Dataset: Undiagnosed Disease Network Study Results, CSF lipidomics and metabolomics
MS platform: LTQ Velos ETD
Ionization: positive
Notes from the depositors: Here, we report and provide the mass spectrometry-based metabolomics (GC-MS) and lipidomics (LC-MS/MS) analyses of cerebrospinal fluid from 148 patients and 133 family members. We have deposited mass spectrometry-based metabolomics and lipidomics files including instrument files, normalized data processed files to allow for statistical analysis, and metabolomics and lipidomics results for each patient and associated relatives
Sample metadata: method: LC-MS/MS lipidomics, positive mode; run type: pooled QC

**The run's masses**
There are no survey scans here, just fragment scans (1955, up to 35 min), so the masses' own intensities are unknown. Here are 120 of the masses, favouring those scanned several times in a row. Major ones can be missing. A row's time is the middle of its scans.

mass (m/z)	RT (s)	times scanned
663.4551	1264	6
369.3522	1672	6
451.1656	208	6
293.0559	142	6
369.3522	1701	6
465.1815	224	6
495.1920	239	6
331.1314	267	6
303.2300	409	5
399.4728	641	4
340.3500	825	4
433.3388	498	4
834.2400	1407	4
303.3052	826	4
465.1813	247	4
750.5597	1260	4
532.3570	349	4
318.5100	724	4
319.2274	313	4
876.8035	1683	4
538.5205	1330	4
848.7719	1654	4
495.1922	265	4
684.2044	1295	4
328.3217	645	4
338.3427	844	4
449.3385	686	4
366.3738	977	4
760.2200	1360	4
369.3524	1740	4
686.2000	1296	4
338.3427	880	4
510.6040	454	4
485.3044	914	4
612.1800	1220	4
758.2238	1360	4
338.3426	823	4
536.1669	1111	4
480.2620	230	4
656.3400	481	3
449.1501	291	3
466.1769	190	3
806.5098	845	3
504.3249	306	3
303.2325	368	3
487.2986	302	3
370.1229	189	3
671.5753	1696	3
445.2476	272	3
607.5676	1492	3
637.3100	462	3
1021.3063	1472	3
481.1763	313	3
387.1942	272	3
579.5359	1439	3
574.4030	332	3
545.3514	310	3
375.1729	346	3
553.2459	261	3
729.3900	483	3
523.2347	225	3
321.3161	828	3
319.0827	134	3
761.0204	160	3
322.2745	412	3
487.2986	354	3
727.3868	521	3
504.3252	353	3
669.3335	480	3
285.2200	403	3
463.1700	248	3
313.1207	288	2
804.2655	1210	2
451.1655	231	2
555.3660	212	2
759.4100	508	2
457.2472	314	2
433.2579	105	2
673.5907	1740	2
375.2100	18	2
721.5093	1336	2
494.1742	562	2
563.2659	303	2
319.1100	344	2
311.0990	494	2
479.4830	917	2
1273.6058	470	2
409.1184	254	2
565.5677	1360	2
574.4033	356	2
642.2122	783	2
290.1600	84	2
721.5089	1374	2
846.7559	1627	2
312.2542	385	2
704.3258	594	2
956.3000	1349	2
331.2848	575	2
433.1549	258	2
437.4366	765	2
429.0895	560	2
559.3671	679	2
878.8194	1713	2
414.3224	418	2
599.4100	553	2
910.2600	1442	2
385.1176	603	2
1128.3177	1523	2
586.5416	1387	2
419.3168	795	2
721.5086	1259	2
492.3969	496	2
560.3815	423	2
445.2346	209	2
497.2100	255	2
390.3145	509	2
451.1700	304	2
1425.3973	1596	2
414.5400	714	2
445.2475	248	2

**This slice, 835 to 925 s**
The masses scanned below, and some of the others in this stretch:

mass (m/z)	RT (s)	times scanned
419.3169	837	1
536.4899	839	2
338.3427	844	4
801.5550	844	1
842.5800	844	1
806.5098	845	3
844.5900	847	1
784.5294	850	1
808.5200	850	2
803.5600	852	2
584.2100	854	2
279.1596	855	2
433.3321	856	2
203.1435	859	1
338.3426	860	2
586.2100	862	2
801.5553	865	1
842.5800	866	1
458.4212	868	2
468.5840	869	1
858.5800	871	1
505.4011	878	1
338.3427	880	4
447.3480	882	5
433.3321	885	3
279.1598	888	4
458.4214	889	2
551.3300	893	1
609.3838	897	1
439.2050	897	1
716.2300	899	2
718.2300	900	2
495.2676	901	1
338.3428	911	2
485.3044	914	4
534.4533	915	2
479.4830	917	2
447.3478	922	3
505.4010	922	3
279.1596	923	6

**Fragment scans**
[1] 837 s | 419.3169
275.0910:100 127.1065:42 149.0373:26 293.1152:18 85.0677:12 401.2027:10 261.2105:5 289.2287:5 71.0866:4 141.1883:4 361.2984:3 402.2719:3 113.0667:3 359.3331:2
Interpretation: Best ion formula, uncertain: C26H43O4+. A better scan would help confirm this. Some main peaks are unassigned, so the spectrum may be mixed.

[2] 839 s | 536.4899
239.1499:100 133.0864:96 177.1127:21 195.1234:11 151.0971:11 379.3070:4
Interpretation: Low-mass fragments fit 151.0971 C6H15O4+, 133.0864 C6H13O3+.

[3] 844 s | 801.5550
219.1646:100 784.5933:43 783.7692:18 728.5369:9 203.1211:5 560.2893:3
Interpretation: Best ion formula, uncertain: C48H73N4O6+. A better scan would help confirm this. Some main peaks are unassigned, so the spectrum may be mixed.

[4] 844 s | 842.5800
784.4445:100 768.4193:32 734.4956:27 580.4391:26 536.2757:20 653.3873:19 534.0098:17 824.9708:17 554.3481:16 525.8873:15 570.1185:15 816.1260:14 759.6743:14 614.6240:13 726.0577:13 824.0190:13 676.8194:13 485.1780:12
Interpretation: Best ion formula, uncertain: C50H76N5O6+. This ion alone may not settle the call.

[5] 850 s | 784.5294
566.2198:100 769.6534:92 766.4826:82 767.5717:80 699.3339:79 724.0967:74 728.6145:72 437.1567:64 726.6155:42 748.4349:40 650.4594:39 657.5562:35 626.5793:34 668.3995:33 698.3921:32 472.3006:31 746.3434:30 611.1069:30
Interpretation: Best ion formula, uncertain: C48H70N3O6+. This ion alone may not settle the call. Some main peaks are unassigned, so the spectrum may be mixed.

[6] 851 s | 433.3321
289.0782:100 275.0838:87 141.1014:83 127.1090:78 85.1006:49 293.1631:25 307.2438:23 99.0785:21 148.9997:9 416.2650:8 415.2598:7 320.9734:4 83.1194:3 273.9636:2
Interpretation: Best ion formula, uncertain: C27H45O4+. A better scan would help confirm this. Some main peaks are unassigned, so the spectrum may be mixed.

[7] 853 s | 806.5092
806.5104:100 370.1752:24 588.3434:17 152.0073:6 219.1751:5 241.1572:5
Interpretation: Tentatively CC(C)Cc1cc(Cn2c(=O)n(Cc3cc(CC(C)C)c(O)c(C(C)(C)C)c3)c(=O)n(Cc3cc(CC(C)C)c(O)c(C(C)(C)C)c3)c2=O)cc(C(C)(C)C)c1O or a related isomer (C48H69N3O6, [M+Na]+). Confidence 0.51. Likely class: Benzene and substituted derivatives.
Peak formulas, by exact mass: 152.0073 C3H3N3NaO3+ | 219.1751 C15H23O+ | 241.1572 C15H22NaO+ | 370.1752 C18H25N3NaO4+ | 806.5104 precursor

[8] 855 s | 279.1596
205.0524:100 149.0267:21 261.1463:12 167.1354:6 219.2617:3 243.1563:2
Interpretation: Composition C16H23O4+; not identified further. A better scan would help confirm this. Some main peaks are unassigned, so the spectrum may be mixed.

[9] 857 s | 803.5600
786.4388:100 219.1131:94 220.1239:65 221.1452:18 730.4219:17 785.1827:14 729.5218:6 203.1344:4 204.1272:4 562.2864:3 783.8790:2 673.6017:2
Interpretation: Best ion formula, uncertain: C48H73N4O6+. The selected precursor is its M+2 isotope peak.

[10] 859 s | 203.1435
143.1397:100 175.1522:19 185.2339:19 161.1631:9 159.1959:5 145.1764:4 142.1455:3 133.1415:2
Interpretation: Best ion formula, uncertain: C14H19O+. A better scan would help confirm this.

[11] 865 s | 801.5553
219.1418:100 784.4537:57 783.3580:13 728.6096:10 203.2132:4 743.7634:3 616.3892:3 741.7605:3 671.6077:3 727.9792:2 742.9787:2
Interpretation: Best ion formula, uncertain: C48H73N4O6+. A better scan would help confirm this. Some main peaks are unassigned, so the spectrum may be mixed.

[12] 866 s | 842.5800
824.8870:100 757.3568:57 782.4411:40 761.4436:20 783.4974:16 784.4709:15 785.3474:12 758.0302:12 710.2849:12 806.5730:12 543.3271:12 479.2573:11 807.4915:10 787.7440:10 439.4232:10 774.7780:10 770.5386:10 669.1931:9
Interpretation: Best ion formula, uncertain: C50H76N5O6+. This ion alone may not settle the call.

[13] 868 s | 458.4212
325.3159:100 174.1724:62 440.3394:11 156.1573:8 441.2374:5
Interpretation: Composition C27H56NO4+; not identified further. A better scan would help confirm this.

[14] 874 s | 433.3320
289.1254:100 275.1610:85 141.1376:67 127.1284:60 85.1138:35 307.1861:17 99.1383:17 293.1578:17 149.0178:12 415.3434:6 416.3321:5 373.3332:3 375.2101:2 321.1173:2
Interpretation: Best ion formula, uncertain: C27H45O4+. A better scan would help confirm this. Some main peaks are unassigned, so the spectrum may be mixed.

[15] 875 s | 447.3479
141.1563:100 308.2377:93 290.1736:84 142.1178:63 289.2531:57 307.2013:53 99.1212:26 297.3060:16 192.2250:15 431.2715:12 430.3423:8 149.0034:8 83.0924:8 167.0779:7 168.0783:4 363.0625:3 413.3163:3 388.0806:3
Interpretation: Best ion formula, uncertain: C28H47O4+. Some main peaks are unassigned, so the spectrum may be mixed.

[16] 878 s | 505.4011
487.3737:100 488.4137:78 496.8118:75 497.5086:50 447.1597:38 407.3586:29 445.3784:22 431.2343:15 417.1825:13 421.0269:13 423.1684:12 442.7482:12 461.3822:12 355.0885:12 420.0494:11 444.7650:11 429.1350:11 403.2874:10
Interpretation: Best ion formula, uncertain: C30H53N2O4+. A better scan would help confirm this.

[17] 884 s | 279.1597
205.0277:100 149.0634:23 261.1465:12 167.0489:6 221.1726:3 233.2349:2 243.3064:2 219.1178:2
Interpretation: Composition C16H23O4+; not identified further. A better scan would help confirm this. Some main peaks are unassigned, so the spectrum may be mixed.

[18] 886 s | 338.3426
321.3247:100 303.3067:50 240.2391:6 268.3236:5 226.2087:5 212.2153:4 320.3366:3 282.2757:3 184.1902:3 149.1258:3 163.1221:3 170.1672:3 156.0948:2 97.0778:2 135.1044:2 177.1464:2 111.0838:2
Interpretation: Composition C22H44NO+; not identified further. A better scan would help confirm this. Some main peaks are unassigned, so the spectrum may be mixed.

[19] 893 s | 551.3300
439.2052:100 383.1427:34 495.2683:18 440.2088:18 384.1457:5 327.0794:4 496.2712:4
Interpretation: Tentatively bis(2,4-ditert-butylphenyl) phenyl phosphate, CC(C)(C)c1ccc(OP(=O)(Oc2ccccc2)Oc2ccc(C(C)(C)C)cc2C(C)(C)C)c(C(C)(C)C)c1 (C34H47O4P, [M+H]+). Confidence 0.54. Likely class: Organic phosphoric acids and derivatives.
Peak formulas, by exact mass: 383.1427 C22H24O4P+ | 439.2052 C26H32O4P+ | 495.2683 C30H40O4P+
Chance of each structure for C34H47O4P [M+H]+: bis(2,4-ditert-butylphenyl) phenyl phosphate, CC(C)(C)c1ccc(OP(=O)(Oc2ccccc2)Oc2ccc(C(C)(C)C)cc2C(C)(C)C)c(C(C)(C)C)c1, p=54% | other, p=46%

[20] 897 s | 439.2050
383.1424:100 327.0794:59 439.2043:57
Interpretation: C26H32O4P+; most likely C26H31O4P as [M+H]+. No structure assigned. Confidence 0.78.
Peak formulas, by exact mass: 327.0794 C18H16O4P+ | 383.1424 C22H24O4P+ | 439.2043 precursor

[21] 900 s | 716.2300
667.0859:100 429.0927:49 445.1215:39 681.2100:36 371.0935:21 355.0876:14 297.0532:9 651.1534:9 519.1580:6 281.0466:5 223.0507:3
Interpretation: Reads as siloxane background ion. A better scan would help confirm this. Confidence 0.93.

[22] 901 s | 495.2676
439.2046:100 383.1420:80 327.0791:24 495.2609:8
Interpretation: Tentatively tris(4-tert-butylphenyl) phosphate, CC(C)(C)c1ccc(OP(=O)(Oc2ccc(C(C)(C)C)cc2)Oc2ccc(C(C)(C)C)cc2)cc1 (C30H39O4P, [M+H]+). Confidence 0.53. Likely class: Organic phosphoric acids and derivatives.
Peak formulas, by exact mass: 327.0791 C18H16O4P+ | 383.1420 C22H24O4P+ | 439.2046 C26H32O4P+
Chance of each structure for C30H39O4P [M+H]+: tris(4-tert-butylphenyl) phosphate, CC(C)(C)c1ccc(OP(=O)(Oc2ccc(C(C)(C)C)cc2)Oc2ccc(C(C)(C)C)cc2)cc1, p=53% | Tris(tert-butylphenyl) phosphate, CC(C)(C)c1ccccc1OP(=O)(Oc1ccccc1C(C)(C)C)Oc1ccccc1C(C)(C)C, p=9% | tris[4-(2-methylpropyl)phenyl] phosphate, CC(C)Cc1ccc(OP(=O)(Oc2ccc(CC(C)C)cc2)Oc2ccc(CC(C)C)cc2)cc1, p=6% | other, p=32%

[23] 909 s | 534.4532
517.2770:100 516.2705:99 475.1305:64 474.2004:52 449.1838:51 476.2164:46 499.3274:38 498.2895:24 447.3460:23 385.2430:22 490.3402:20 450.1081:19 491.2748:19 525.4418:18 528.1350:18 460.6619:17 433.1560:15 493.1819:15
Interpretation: Best ion formula, uncertain: C33H60NO4+. Some main peaks are unassigned, so the spectrum may be mixed.

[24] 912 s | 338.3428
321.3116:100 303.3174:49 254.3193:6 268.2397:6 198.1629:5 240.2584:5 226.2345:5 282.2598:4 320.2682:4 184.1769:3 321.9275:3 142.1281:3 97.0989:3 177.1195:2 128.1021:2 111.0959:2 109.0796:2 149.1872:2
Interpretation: Composition C22H44NO+; not identified further. A better scan would help confirm this.

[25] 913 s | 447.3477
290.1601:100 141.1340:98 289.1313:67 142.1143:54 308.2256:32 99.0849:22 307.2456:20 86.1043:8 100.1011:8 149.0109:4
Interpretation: Composition C28H47O4+; not identified further. A better scan would help confirm this. Some main peaks are unassigned, so the spectrum may be mixed.

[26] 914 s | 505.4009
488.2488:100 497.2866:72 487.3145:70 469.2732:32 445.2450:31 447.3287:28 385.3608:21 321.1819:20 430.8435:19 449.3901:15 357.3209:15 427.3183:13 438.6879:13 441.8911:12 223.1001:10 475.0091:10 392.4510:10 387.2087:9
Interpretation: Best ion formula, uncertain: C30H53N2O4+. A better scan would help confirm this. Some main peaks are unassigned, so the spectrum may be mixed.

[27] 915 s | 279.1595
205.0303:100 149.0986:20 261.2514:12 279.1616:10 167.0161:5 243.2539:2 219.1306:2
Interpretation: Composition C16H23O4+; not identified further. A better scan would help confirm this. Some main peaks are unassigned, so the spectrum may be mixed.

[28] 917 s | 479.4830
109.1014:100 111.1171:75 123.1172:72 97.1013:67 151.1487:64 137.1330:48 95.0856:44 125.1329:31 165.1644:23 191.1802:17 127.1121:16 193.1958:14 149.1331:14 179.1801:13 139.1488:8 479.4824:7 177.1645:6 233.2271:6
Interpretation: Best ion formula, uncertain: C32H63O2+. A better scan would help confirm this. Confidence 0.76.
Peak formulas, by exact mass: 95.0856 C7H11+ | 97.1013 C7H13+ | 109.1014 C8H13+ | 111.1171 C8H15+ | 123.1172 C9H15+ | 125.1329 C9H17+ | 127.1121 C8H15O+ | 137.1330 C10H17+ | 139.1488 C10H19+ | 149.1331 C11H17+ | 151.1487 C11H19+ | 165.1644 C12H21+ | 177.1645 C13H21+ | 179.1801 C13H23+ | 191.1802 C14H23+ | 193.1958 C14H25+ | 233.2271 C17H29+ | 479.4824 precursor

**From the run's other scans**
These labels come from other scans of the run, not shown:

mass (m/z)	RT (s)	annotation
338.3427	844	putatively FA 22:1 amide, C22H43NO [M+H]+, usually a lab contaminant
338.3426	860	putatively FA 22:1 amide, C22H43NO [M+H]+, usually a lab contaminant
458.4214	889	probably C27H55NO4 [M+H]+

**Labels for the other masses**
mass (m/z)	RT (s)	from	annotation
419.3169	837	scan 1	tentatively C26H43O4+ (the spectrum may be mixed)
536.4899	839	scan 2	unlabelled
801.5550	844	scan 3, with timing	probably [M+NH4]+ of the molecule that gives 806.5098 (C48H69N3O6), usually a lab contaminant
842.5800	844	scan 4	tentatively C50H76N5O6+
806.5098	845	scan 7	tentatively CC(C)Cc1cc(Cn2c(=O)n(Cc3cc(CC(C)C)c(O)c(C(C)(C)C)c3)c(=O)n(Cc3cc(CC(C)C)c(O)c(C(C)(C)C)c3)c2=O)cc(C(C)(C)C)c1O or an isomer, C48H69N3O6 [M+Na]+, usually a lab contaminant
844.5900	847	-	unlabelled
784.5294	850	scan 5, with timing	probably [M+H]+ of the molecule that gives 806.5098 (C48H69N3O6), usually a lab contaminant
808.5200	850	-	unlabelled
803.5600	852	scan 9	perhaps an isotope peak of C48H73N4O6+
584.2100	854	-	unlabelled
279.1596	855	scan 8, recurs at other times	probably C16H23O4+ (the spectrum may be mixed) (perhaps background, or a peak's tail)
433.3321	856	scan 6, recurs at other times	tentatively C27H45O4+ (the spectrum may be mixed) (perhaps background, or a peak's tail)
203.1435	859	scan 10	tentatively C14H19O+
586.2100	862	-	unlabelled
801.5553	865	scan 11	tentatively C48H73N4O6+ (the spectrum may be mixed)
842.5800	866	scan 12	tentatively C50H76N5O6+
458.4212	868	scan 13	probably C27H56NO4+
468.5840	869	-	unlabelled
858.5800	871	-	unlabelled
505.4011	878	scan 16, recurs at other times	tentatively C30H53N2O4+ (perhaps background, or a peak's tail)
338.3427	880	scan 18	probably C22H44NO+ (the spectrum may be mixed)
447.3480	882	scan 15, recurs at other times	tentatively C28H47O4+ (the spectrum may be mixed) (perhaps background, or a peak's tail)
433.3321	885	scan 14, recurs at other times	tentatively C27H45O4+ (the spectrum may be mixed) (perhaps background, or a peak's tail)
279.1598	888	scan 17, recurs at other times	probably C16H23O4+ (the spectrum may be mixed) (perhaps background, or a peak's tail)
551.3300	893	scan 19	tentatively bis(2,4-ditert-butylphenyl) phenyl phosphate, C34H47O4P [M+H]+, usually a lab contaminant
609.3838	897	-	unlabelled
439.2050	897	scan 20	probably C26H31O4P [M+H]+
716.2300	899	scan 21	probably a siloxane background ion
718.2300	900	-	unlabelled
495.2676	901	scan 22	tentatively tris(4-tert-butylphenyl) phosphate, C30H39O4P [M+H]+, usually a lab contaminant
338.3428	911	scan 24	probably C22H44NO+
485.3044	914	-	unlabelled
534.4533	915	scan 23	tentatively C33H60NO4+ (the spectrum may be mixed)
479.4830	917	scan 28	tentatively C32H63O2+
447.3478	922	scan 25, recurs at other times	probably C28H47O4+ (the spectrum may be mixed) (perhaps background, or a peak's tail)
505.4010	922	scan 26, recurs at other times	tentatively C30H53N2O4+ (the spectrum may be mixed) (perhaps background, or a peak's tail)
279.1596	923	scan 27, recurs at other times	probably C16H23O4+ (the spectrum may be mixed) (perhaps background, or a peak's tail)

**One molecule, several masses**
- At 845 s, 3 masses probably come from one molecule, tentatively CC(C)Cc1cc(Cn2c(=O)n(Cc3cc(CC(C)C)c(O)c(C(C)(C)C)c3)c(=O)n(Cc3cc(CC(C)C)c(O)c(C(C)(C)C)c3)c2=O)cc(C(C)(C)C)c1O or an isomer (C48H69N3O6), usually a lab contaminant: 806.5098 [M+Na]+, 784.5294 [M+H]+ and 801.5550 [M+NH4]+.